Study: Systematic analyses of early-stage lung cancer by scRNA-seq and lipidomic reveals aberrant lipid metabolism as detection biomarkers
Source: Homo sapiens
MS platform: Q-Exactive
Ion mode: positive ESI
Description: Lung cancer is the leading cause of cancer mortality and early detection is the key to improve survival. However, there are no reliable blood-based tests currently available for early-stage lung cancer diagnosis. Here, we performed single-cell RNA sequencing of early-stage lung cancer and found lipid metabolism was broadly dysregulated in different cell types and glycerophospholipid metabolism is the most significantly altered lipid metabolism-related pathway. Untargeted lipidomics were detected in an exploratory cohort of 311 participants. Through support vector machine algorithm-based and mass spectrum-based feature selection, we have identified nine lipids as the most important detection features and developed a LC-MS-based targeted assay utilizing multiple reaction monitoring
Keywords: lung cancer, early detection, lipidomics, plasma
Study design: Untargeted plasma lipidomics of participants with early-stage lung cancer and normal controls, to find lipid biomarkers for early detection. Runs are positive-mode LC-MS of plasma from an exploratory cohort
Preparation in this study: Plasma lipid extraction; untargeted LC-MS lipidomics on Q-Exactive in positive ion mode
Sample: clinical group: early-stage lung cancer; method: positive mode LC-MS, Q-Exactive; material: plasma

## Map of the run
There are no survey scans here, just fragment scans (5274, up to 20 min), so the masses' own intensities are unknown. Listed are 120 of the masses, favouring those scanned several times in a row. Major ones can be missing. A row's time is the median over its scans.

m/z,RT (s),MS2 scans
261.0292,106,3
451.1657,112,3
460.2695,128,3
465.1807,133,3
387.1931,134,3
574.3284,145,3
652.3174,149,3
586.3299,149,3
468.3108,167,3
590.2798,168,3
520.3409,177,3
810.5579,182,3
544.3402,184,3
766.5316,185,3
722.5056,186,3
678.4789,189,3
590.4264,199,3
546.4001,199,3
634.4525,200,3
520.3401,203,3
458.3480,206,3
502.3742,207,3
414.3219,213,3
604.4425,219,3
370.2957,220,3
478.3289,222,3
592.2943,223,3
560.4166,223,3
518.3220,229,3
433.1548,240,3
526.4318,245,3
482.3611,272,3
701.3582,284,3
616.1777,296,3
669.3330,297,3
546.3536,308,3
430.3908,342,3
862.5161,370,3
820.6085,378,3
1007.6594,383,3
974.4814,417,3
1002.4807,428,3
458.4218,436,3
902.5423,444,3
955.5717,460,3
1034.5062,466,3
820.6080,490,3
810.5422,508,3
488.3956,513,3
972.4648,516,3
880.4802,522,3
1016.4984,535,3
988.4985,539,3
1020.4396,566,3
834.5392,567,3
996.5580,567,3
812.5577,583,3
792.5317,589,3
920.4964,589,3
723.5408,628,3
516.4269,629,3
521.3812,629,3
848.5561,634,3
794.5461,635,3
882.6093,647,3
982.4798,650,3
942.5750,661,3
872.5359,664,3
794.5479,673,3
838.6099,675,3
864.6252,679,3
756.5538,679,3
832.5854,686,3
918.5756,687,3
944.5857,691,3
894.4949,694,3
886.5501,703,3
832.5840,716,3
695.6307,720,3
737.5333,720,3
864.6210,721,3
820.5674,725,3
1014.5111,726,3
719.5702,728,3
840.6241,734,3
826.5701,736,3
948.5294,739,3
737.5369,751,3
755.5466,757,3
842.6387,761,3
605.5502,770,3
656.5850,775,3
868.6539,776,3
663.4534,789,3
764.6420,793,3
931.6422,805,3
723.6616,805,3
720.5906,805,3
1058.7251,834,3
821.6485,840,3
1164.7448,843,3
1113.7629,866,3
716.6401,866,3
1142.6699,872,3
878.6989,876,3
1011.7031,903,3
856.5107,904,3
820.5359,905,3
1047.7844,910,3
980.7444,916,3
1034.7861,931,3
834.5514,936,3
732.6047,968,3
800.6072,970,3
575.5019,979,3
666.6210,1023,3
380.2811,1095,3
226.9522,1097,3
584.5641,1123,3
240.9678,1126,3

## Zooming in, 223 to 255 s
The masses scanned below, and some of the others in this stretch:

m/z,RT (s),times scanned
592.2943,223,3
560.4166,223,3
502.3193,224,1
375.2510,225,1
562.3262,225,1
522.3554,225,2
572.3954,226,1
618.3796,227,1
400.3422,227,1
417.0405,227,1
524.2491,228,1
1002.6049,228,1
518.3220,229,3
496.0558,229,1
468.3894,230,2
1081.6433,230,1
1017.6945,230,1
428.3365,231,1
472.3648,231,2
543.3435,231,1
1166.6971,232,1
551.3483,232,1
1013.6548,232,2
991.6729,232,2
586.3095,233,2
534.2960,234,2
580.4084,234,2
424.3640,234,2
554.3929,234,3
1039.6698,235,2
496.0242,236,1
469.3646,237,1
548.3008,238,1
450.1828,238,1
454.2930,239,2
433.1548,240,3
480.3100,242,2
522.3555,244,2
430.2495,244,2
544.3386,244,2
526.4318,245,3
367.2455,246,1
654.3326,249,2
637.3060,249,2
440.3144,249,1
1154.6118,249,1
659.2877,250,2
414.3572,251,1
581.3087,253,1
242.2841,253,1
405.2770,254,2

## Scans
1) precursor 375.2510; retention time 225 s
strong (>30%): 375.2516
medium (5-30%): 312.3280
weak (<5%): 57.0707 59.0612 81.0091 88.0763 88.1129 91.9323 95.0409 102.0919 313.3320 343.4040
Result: Tentative composition C21H36NaO4+. Another ion of the same compound would help confirm this.

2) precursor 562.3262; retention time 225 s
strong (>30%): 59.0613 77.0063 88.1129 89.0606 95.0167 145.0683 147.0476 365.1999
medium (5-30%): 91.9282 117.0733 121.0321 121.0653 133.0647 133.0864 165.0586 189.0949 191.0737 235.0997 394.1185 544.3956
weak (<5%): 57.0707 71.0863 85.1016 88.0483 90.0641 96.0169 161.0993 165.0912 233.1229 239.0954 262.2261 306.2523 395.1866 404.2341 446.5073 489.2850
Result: Fragments with one fitting formula: 89.0606 C4H9O2+, 88.1129 C5H14N+, 59.0613 C2H7N2+. Possible markers: 89.0606 (polyethylene glycol unit).

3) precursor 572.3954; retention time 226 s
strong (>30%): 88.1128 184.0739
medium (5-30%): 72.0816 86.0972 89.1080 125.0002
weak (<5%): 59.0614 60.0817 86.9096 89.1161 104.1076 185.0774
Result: Fragments with one fitting formula: 89.1080 C4H13N2+, 88.1128 C5H14N+, 86.0972 C5H12N+, 72.0816 C4H10N+.

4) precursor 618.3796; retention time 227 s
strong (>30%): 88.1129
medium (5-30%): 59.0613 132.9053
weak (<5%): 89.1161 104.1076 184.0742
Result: Fragments with one fitting formula: 88.1129 C5H14N+, 59.0613 C2H7N2+.

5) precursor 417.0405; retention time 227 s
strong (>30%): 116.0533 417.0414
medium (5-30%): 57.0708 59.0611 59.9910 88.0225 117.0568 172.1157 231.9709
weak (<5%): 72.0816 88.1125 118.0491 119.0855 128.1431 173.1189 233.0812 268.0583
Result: Fragments with one fitting formula: 59.0611 C2H7N2+, 57.0708 C4H9+. Formula candidates: C13H18N2NaO8S2+, score 0.25.

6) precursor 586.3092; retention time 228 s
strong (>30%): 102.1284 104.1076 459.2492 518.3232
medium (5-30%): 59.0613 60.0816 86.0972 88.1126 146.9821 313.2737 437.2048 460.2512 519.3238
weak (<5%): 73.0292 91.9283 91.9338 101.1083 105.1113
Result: Fragments with one fitting formula: 104.1076 C5H14NO+, 102.1284 C6H16N+, 88.1126 C5H14N+, 86.0972 C5H12N+, 59.0613 C2H7N2+. Possible markers: 104.1076 (choline).

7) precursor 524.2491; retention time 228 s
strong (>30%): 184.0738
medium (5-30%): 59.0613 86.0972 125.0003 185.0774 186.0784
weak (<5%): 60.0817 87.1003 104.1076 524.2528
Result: Fragments with one fitting formula: 86.0972 C5H12N+, 59.0613 C2H7N2+.

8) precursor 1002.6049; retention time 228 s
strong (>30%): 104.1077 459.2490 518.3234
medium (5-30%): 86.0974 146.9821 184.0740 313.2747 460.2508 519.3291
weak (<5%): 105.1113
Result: Fragments with one fitting formula: 104.1077 C5H14NO+, 86.0974 C5H12N+. Possible markers: 104.1077 (choline).

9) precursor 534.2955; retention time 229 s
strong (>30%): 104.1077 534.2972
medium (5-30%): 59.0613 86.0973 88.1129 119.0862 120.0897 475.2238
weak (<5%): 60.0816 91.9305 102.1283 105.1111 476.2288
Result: Losses from the precursor: C3H9N to 475.2238. Likely the lipid LPC 16:0 (C24H50NO7P, [M+K]+). Estimated probability 0.83.

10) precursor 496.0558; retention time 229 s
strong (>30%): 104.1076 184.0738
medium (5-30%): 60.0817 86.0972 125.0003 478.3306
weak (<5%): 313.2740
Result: Fragments with one fitting formula: 104.1076 C5H14NO+, 86.0972 C5H12N+, 60.0817 C3H10N+. Possible markers: 104.1076 (choline). Formula candidates: C14H19NNaO17+, score 0.16.

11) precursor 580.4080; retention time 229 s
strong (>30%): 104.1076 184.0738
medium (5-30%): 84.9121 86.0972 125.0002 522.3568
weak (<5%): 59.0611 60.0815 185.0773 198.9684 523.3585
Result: Tentative composition C28H59N3O7P+. Estimated probability 0.74.

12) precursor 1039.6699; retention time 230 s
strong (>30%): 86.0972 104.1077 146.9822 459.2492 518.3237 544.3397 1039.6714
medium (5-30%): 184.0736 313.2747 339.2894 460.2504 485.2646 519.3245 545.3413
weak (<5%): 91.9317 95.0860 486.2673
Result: Likely the lipid LPC 18:2 (C26H50NO7P, [2M+H]+). Another ion of the same compound would help confirm this. Estimated probability 0.79.

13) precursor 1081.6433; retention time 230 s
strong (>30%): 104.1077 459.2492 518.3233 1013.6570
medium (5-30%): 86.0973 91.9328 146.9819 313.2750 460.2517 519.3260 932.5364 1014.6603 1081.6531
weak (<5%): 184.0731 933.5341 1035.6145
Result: Fragments with one fitting formula: 104.1077 C5H14NO+, 86.0973 C5H12N+. Possible markers: 104.1077 (choline).

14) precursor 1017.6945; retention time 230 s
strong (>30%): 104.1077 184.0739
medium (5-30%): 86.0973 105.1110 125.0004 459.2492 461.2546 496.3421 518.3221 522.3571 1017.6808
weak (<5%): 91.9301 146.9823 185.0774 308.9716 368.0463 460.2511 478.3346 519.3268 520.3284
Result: Fragments with one fitting formula: 104.1077 C5H14NO+, 86.0973 C5H12N+. Possible markers: 104.1077 (choline).

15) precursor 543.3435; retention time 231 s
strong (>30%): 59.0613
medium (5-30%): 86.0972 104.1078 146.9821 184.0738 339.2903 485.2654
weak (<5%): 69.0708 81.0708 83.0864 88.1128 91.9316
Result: Fragments with one fitting formula: 104.1078 C5H14NO+, 86.0972 C5H12N+, 59.0613 C2H7N2+. Formula candidates: C31H47N2O6+, score 0.47.

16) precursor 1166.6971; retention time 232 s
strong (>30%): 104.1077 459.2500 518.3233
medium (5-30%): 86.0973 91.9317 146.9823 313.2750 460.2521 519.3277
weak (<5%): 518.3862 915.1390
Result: Fragments with one fitting formula: 104.1077 C5H14NO+, 86.0973 C5H12N+. Possible markers: 104.1077 (choline).

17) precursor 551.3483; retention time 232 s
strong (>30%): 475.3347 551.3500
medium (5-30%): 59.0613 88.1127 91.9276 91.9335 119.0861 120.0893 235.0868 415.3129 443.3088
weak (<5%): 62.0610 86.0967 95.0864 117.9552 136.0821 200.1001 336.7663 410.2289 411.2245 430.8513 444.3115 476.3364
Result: Fragments with one fitting formula: 119.0861 C9H11+, 88.1127 C5H14N+, 86.0967 C5H12N+, 62.0610 C2H8NO+, 59.0613 C2H7N2+. Formula candidates: C33H47N2O5+, score 0.19.

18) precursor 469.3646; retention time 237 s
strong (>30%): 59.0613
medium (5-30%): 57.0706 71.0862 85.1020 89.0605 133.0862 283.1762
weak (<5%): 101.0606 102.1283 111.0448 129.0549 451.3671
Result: Tentative composition C26H49N2O5+. Another ion of the same compound would help confirm this. Estimated probability 0.64.

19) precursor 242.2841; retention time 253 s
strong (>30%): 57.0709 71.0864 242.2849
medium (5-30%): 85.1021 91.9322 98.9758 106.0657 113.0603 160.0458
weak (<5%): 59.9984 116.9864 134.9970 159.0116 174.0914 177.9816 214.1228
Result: The ion is C16H36N+. A better scan would help confirm this. Estimated probability 0.98.

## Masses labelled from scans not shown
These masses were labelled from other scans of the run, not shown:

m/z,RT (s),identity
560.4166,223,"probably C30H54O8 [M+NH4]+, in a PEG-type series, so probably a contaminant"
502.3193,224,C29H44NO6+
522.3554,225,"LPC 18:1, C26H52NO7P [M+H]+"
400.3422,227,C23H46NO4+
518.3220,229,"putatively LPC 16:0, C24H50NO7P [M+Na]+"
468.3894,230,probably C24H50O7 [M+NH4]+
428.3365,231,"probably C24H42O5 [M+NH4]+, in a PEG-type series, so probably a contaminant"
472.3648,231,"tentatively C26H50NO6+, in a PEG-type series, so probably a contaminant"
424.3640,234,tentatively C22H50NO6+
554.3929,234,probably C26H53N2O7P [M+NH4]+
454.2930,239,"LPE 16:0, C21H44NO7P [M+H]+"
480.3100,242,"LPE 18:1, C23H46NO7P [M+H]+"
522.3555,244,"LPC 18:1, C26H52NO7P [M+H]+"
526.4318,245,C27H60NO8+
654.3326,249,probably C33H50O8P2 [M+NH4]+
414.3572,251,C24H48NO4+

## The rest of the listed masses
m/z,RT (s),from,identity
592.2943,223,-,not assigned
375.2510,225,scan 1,tentatively C21H36NaO4+
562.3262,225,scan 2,not assigned
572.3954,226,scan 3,not assigned
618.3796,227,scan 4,not assigned
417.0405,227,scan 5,not assigned
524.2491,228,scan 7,not assigned
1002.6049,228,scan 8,not assigned
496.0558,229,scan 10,not assigned
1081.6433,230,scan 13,not assigned
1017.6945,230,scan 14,not assigned
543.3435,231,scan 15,not assigned
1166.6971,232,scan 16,not assigned
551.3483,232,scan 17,not assigned
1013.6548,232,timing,probably [2M+Na]+ of the molecule that gives 534.2960 (likely LPC 16:0)
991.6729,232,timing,probably [2M+H]+ of the molecule that gives 534.2960 (likely LPC 16:0)
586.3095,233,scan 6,not assigned
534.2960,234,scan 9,"likely LPC 16:0, C24H50NO7P [M+K]+"
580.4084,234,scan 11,tentatively C28H59N3O7P+
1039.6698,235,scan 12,"likely LPC 18:2, C26H50NO7P [2M+H]+"
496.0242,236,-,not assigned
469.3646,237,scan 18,tentatively C26H49N2O5+
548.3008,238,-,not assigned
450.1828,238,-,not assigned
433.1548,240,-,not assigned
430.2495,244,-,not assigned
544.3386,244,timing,probably [M+Na]+ of the molecule that gives 522.3555 (LPC 18:1)
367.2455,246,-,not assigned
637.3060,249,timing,probably [M+H]+ of the molecule that gives 654.3326 (C33H50O8P2)
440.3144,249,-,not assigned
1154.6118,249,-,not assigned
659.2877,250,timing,probably [M+Na]+ of the molecule that gives 654.3326 (C33H50O8P2)
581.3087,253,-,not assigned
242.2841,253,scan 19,probably C16H36N+
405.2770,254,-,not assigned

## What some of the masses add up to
- At 234 s, 3 masses probably come from one molecule, likely LPC 16:0 (C24H50NO7P): 534.2960 [M+K]+, 991.6729 [2M+H]+ and 1013.6548 [2M+Na]+.
- At 244 s, 2 masses probably come from one molecule, LPC 18:1 (C26H52NO7P): 522.3555 [M+H]+ and 544.3386 [M+Na]+.
- At 249 s, 3 masses probably come from one molecule, C33H50O8P2: 654.3326 [M+NH4]+, 637.3060 [M+H]+ and 659.2877 [M+Na]+.